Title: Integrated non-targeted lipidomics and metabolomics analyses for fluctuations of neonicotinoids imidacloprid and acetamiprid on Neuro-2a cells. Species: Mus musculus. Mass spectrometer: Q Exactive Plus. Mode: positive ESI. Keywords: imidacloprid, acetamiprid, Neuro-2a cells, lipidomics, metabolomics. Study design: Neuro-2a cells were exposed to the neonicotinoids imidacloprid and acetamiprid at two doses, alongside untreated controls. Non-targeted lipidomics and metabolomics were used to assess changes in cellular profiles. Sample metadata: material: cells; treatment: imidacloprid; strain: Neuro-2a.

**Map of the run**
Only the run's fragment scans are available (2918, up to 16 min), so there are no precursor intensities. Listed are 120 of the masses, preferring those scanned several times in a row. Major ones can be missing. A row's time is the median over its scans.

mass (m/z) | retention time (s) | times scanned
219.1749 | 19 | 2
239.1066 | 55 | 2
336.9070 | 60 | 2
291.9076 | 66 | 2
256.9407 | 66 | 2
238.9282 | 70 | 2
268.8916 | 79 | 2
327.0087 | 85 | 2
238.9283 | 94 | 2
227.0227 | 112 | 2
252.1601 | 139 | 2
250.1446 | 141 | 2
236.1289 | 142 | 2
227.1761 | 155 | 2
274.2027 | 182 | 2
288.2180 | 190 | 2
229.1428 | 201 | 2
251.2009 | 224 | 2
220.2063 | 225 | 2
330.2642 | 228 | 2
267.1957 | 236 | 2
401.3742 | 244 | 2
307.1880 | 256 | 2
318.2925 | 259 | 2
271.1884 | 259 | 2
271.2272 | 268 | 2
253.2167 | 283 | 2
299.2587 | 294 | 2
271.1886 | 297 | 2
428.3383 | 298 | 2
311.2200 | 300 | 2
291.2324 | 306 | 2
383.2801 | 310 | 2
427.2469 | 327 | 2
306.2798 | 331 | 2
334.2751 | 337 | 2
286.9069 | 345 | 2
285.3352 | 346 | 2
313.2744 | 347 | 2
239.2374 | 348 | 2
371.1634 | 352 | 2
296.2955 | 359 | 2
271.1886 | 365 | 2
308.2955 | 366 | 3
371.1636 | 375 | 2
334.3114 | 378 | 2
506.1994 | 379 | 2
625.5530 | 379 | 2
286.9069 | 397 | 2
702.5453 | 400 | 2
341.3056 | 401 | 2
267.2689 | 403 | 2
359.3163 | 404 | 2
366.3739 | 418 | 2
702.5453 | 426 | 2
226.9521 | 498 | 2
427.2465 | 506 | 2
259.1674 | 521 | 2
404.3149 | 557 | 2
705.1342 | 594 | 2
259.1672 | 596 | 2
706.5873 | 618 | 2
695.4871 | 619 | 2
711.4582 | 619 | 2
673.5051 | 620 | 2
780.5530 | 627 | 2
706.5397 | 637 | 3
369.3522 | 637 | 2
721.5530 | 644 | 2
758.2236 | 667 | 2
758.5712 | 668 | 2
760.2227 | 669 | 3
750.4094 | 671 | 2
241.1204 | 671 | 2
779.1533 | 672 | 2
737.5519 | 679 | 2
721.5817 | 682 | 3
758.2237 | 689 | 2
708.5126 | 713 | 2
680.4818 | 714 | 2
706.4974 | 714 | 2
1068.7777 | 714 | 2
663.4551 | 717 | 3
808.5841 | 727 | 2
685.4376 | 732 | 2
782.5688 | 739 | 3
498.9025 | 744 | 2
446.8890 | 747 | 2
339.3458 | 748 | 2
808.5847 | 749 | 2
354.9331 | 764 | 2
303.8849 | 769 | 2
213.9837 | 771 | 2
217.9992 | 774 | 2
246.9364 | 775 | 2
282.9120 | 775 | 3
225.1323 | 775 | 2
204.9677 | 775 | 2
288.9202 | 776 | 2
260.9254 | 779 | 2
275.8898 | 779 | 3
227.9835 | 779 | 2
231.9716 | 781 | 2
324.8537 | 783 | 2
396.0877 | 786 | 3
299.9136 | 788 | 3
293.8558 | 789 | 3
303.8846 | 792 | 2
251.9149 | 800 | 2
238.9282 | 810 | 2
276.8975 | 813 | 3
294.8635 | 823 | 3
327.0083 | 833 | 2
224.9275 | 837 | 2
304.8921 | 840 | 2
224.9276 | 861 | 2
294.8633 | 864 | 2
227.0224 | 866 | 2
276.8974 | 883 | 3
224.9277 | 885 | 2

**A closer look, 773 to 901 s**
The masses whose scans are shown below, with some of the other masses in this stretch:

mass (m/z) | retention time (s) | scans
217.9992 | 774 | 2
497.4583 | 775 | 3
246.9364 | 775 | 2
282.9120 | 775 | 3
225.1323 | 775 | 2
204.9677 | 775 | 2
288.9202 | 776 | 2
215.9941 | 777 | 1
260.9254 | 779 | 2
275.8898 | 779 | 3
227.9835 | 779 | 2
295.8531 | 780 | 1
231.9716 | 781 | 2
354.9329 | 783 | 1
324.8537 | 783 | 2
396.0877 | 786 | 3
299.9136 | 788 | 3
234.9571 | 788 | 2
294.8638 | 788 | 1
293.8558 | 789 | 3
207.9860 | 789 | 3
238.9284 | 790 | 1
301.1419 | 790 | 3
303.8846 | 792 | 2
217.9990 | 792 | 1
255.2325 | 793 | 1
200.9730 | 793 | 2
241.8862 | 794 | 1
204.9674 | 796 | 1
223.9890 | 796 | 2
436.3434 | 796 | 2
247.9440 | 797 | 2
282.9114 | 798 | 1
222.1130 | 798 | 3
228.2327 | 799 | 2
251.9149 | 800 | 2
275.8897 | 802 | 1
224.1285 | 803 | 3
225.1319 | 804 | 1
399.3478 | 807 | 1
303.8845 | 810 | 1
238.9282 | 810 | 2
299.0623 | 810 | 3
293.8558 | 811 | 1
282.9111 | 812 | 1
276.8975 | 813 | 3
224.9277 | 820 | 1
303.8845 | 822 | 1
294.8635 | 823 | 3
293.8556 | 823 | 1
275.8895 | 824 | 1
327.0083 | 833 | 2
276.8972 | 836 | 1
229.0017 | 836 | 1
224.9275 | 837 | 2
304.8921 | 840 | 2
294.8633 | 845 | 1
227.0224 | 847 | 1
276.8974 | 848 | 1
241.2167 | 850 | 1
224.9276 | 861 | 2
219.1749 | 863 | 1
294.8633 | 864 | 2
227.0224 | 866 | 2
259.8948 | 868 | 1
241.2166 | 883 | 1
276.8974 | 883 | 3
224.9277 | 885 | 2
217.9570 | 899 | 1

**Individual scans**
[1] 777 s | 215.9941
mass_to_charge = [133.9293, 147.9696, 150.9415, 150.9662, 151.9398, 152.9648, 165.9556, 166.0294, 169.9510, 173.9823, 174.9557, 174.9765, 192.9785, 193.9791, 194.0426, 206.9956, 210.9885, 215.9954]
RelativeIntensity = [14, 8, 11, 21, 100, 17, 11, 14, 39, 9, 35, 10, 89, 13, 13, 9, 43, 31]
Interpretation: Reads as inorganic or metal-containing ion.

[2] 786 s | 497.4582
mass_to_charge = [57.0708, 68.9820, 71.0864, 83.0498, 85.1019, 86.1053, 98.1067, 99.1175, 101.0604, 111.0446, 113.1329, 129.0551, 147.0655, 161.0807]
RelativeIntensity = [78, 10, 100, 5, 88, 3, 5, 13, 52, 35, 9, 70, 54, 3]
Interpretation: Formula candidates: C31H61O4+ 0.90. If right, neutral C31H60O4, [M+H]+. Under C31H61O4+: peaks explained: 147.0655 C6H11O4+, 129.0551 C6H9O3+, 113.1329 C8H17+, 111.0446 C6H7O2+, 101.0604 C5H9O2+, 99.1175 C7H15+, 85.1019 C6H13+, 83.0498 C5H7O+, 71.0864 C5H11+, 57.0708 C4H9+.

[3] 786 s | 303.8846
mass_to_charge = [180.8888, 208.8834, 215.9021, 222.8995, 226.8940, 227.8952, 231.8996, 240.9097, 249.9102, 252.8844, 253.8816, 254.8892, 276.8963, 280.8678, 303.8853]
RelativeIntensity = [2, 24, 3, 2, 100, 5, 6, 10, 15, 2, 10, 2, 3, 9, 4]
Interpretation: Reads as inorganic or metal-containing ion.

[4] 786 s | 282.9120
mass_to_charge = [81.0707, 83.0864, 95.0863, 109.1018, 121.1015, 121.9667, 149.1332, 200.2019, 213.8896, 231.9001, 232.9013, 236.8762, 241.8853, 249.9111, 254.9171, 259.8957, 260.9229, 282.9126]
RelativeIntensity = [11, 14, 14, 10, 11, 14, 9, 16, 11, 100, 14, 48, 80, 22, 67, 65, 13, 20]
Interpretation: Reads as inorganic or metal-containing ion.

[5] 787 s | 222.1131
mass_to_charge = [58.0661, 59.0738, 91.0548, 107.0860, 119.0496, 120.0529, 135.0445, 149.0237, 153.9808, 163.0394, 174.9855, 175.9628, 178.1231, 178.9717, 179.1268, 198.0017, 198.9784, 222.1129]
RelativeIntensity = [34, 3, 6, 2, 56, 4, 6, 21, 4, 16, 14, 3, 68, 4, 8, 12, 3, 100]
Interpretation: Ion formula probably C12H16NO3+.
Peak formulas, by exact mass:
  222.1129 = precursor
  178.1231 = C11H16NO+ loss of CO2
  163.0394 = C9H7O3+ loss of C3H9N
  149.0237 = C8H5O3+ loss of C4H11N
  135.0445 = C8H7O2+ loss of C4H9NO
  119.0496 = C8H7O+
  91.0548 = C7H7+
  58.0661 = C3H8N+

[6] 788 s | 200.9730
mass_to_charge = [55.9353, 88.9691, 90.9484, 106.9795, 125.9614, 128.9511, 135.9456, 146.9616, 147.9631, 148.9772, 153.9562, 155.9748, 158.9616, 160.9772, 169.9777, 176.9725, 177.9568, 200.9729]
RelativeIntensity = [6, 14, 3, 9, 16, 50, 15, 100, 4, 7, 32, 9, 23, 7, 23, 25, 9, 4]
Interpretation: Reads as inorganic or metal-containing ion.

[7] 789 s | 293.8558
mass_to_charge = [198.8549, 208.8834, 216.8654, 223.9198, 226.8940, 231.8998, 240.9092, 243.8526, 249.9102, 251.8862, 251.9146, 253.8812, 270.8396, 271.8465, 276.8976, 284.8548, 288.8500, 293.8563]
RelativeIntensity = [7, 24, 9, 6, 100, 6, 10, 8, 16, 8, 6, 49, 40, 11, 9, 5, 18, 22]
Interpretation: Reads as inorganic or metal-containing ion.

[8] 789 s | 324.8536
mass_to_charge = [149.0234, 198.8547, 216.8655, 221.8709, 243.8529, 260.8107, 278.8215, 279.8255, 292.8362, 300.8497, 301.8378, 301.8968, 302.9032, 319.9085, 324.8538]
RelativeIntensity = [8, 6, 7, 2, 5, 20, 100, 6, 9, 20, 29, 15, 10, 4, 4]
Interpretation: Reads as inorganic or metal-containing ion.

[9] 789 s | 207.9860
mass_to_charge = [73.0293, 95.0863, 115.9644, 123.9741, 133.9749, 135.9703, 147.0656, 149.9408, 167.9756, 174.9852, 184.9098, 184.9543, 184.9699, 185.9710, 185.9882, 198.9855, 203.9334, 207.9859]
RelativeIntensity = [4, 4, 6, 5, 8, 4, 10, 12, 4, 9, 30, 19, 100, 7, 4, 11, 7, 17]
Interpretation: Reads as inorganic or metal-containing ion. This scan alone may not settle the call.

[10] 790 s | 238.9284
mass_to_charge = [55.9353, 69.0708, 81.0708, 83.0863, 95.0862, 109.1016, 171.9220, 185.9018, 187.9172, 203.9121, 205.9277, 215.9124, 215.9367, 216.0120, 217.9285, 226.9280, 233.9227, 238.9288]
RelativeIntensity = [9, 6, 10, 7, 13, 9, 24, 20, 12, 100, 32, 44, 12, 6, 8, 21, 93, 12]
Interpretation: No confident match or formula.

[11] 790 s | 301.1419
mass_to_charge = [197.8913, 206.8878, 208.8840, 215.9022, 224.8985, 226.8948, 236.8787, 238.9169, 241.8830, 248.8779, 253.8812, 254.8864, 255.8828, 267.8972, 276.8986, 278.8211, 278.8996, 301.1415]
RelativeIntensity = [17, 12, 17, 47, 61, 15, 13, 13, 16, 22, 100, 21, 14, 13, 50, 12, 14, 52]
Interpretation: Ion formula probably C16H22NaO4+. This ion alone may not settle the call. Much of the strong signal is not assigned to this ion.

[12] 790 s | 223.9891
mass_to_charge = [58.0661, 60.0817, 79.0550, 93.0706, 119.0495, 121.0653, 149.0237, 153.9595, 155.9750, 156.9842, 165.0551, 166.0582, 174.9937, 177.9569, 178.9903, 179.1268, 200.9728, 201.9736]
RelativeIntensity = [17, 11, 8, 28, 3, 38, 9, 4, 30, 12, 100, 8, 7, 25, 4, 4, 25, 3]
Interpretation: Reads as inorganic or metal-containing ion. This scan alone may not settle the call.

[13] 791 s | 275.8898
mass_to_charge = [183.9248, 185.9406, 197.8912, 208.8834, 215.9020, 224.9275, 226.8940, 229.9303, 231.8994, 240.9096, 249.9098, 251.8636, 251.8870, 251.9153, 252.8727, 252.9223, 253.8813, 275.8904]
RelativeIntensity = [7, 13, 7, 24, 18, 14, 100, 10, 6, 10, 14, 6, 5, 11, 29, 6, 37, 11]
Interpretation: Reads as inorganic or metal-containing ion.

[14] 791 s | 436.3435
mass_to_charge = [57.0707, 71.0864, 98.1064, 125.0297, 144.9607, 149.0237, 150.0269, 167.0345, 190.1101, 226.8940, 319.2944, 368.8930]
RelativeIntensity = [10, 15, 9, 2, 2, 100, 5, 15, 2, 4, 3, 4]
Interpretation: Likely formula C26H42O4 ([M+NH4]+, ion C26H46NO4+). Likely class: Benzene and substituted derivatives.
Candidates for C26H42O4 [M+NH4]+, with the chance of each:
  Dinonyl phthalate, CCCCCCCCCOC(=O)c1ccccc1C(=O)OCCCCCCCCC: 0.11
  Octyl decyl phthalate, CCCCCCCCCCOC(=O)c1ccccc1C(=O)OCCCCCCCC: 0.05
  1-O-heptyl 2-O-undecyl benzene-1,2-dicarboxylate, CCCCCCCCCCCOC(=O)c1ccccc1C(=O)OCCCCCCC: 0.04
  bis(2-ethylheptyl) benzene-1,2-dicarboxylate, CCCCCC(CC)COC(=O)c1ccccc1C(=O)OCC(CC)CCCCC: 0.03
  not listed: 0.77
Peak formulas, by exact mass:
  167.0345 = C8H7O4+
  149.0237 = C8H5O3+
  71.0864 = C5H11+
  57.0707 = C4H9+

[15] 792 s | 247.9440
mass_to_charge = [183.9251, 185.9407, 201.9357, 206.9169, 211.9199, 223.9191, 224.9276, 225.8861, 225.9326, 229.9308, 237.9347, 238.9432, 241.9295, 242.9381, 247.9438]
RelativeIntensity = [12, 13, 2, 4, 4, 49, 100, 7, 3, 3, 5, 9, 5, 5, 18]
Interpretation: Reads as inorganic or metal-containing ion.

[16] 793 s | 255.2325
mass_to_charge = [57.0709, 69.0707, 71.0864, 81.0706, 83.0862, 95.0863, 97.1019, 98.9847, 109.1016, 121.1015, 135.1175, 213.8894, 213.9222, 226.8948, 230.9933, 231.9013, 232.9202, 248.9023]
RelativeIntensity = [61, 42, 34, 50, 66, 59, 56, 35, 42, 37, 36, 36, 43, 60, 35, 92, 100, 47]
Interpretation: Composition C16H31O2+; not identified further. May be an in-source fragment.

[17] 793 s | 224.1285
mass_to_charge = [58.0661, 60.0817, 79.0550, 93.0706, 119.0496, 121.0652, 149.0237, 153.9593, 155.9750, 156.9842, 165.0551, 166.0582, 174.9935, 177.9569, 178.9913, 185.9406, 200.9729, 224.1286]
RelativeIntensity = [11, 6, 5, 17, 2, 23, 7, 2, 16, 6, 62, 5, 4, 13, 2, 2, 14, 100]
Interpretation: Ion formula probably C12H18NO3+.
Peak formulas, by exact mass:
  224.1286 = precursor
  165.0551 = C9H9O3+ loss of C3H9N
  121.0652 = C8H9O+
  93.0706 = C7H9+
  79.0550 = C6H7+
  60.0817 = C3H10N+
  58.0661 = C3H8N+

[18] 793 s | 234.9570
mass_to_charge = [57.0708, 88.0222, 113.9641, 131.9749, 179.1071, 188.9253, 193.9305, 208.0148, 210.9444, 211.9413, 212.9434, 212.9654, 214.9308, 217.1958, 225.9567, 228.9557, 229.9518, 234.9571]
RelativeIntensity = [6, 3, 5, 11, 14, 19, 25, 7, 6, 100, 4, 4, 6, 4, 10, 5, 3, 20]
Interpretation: Reads as inorganic or metal-containing ion.

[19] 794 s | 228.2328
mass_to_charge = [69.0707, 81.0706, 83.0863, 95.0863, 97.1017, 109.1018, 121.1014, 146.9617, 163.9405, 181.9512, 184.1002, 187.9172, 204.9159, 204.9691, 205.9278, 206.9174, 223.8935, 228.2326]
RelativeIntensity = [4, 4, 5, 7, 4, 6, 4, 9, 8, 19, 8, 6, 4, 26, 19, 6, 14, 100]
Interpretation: Ion formula probably C14H30NO+.

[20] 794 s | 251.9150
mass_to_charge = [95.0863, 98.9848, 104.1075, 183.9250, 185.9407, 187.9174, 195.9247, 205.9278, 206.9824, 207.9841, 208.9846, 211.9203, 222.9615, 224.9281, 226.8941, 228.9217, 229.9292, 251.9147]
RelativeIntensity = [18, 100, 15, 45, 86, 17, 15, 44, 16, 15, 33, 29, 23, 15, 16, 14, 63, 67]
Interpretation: Reads as inorganic or metal-containing ion.

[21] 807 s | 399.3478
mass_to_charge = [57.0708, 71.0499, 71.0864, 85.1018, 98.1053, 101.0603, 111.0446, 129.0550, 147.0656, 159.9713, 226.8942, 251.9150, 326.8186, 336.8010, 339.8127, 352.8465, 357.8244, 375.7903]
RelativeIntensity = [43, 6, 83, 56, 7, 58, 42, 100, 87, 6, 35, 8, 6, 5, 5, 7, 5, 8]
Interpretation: Likely formula C24H46O4 ([M+H]+, ion C24H47O4+). Likely class: Fatty Acyls.
Candidates for C24H46O4 [M+H]+, with the chance of each:
  bis(7-methyloctyl) hexanedioate, CC(C)CCCCCCOC(=O)CCCCC(=O)OCCCCCCC(C)C: 0.16
  dinonyl hexanedioate, CCCCCCCCCOC(=O)CCCCC(=O)OCCCCCCCCC: 0.03
  not listed: 0.81
Peak formulas, by exact mass:
  147.0656 = C6H11O4+
  129.0550 = C6H9O3+
  111.0446 = C6H7O2+
  101.0603 = C5H9O2+
  85.1018 = C6H13+
  71.0864 = C5H11+
  71.0499 = C4H7O+
  57.0708 = C4H9+

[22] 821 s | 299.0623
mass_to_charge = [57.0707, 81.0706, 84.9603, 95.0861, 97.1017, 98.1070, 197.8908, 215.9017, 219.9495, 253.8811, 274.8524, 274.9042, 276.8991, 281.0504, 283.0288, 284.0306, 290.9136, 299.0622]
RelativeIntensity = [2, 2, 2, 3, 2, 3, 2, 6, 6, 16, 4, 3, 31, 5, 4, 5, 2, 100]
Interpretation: Reads as inorganic or metal-containing ion. This scan alone may not settle the call.

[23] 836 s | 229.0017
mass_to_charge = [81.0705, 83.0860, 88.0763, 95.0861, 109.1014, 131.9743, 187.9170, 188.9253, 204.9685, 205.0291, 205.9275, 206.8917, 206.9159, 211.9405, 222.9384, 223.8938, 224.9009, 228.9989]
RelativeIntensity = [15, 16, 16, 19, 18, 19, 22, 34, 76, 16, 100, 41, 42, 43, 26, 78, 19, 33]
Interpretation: Reads as inorganic or metal-containing ion.

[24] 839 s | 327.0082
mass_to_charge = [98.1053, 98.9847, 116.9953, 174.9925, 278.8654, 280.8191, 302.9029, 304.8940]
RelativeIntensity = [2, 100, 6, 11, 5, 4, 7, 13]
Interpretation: Composition C9H19Cl3O4P+; not identified further. Likely class: Organic phosphoric acids and derivatives.

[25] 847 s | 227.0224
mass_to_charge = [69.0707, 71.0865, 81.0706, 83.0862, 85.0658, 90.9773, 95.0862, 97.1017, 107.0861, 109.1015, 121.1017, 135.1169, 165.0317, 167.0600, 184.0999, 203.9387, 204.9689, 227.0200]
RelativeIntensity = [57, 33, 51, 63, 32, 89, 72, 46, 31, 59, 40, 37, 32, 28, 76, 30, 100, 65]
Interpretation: By mass alone: 85.0658 C5H9O+, 71.0865 C5H11+, 69.0707 C5H9+.

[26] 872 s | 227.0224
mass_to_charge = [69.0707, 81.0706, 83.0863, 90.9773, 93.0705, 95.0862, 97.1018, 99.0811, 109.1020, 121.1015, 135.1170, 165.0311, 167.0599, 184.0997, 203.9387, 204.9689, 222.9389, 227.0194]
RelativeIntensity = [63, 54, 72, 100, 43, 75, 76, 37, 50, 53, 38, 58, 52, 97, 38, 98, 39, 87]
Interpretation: By mass alone: 69.0707 C5H9+.

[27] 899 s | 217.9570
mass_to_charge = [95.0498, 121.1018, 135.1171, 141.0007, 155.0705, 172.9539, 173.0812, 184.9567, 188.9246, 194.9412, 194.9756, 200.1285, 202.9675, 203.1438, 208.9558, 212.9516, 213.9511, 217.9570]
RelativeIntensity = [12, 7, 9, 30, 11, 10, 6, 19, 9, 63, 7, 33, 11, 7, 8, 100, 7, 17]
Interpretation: Likely iron adduct ion: FeC5H8NO3S+.

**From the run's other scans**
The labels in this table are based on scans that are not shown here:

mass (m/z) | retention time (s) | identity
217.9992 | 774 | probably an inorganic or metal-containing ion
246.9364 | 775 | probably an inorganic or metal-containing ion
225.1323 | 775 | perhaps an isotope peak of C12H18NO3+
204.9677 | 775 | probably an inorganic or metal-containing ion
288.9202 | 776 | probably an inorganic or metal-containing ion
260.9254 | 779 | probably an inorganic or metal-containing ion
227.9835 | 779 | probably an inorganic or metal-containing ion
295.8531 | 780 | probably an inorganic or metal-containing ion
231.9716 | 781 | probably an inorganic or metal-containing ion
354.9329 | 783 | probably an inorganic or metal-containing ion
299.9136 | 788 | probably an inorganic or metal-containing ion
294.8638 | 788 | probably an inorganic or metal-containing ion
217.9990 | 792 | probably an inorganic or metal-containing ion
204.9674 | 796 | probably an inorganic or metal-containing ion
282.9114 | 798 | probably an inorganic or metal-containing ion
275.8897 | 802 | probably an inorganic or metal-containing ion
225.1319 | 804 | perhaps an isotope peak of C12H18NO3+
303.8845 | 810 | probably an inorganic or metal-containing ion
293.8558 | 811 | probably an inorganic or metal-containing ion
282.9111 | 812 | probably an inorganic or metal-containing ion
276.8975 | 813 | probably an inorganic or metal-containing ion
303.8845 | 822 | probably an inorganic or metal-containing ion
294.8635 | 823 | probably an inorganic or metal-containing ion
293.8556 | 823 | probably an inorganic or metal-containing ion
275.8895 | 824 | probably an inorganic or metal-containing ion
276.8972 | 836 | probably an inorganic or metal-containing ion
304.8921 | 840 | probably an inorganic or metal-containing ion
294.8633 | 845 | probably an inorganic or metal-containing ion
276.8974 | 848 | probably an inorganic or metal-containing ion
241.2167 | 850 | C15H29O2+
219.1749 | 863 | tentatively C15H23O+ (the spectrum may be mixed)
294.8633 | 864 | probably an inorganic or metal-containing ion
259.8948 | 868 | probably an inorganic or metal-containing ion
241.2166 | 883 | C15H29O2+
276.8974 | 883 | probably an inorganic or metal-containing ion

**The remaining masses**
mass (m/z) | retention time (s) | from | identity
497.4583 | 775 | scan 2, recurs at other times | unknown (perhaps background, or a peak's tail)
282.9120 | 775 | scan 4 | probably an inorganic or metal-containing ion
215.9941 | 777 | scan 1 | probably an inorganic or metal-containing ion
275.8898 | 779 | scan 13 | probably an inorganic or metal-containing ion
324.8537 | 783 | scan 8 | probably an inorganic or metal-containing ion
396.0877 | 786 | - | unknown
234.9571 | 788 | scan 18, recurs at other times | probably an inorganic or metal-containing ion (perhaps background, or a peak's tail)
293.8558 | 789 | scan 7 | probably an inorganic or metal-containing ion
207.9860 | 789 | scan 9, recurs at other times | probably an inorganic or metal-containing ion (perhaps background, or a peak's tail)
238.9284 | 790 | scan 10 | unknown
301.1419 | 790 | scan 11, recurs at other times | tentatively C16H22NaO4+ (the spectrum may be mixed) (perhaps background, or a peak's tail)
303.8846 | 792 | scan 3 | probably an inorganic or metal-containing ion
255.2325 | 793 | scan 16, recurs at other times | probably C16H31O2+ (perhaps background, or a peak's tail)
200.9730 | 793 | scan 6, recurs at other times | probably an inorganic or metal-containing ion (perhaps background, or a peak's tail)
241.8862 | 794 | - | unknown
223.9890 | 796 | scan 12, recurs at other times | probably an inorganic or metal-containing ion (perhaps background, or a peak's tail)
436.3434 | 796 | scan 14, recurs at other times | probably C26H42O4 [M+NH4]+ (perhaps background, or a peak's tail)
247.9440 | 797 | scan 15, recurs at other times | probably an inorganic or metal-containing ion (perhaps background, or a peak's tail)
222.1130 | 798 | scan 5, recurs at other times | tentatively C12H16NO3+ (perhaps background, or a peak's tail)
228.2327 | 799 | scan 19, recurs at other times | tentatively C14H30NO+ (perhaps background, or a peak's tail)
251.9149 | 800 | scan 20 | probably an inorganic or metal-containing ion
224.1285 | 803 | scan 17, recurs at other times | tentatively C12H18NO3+ (perhaps background, or a peak's tail)
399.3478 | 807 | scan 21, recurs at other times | probably C24H46O4 [M+H]+ (perhaps background, or a peak's tail)
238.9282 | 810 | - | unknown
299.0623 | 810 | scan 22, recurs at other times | probably an inorganic or metal-containing ion (perhaps background, or a peak's tail)
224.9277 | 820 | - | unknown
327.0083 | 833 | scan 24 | C9H19Cl3O4P+
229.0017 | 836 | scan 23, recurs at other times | probably an inorganic or metal-containing ion (perhaps background, or a peak's tail)
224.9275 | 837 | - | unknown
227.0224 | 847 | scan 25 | unknown
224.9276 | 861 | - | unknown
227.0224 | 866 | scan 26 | unknown
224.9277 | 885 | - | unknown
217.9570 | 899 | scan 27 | probably an iron adduct ion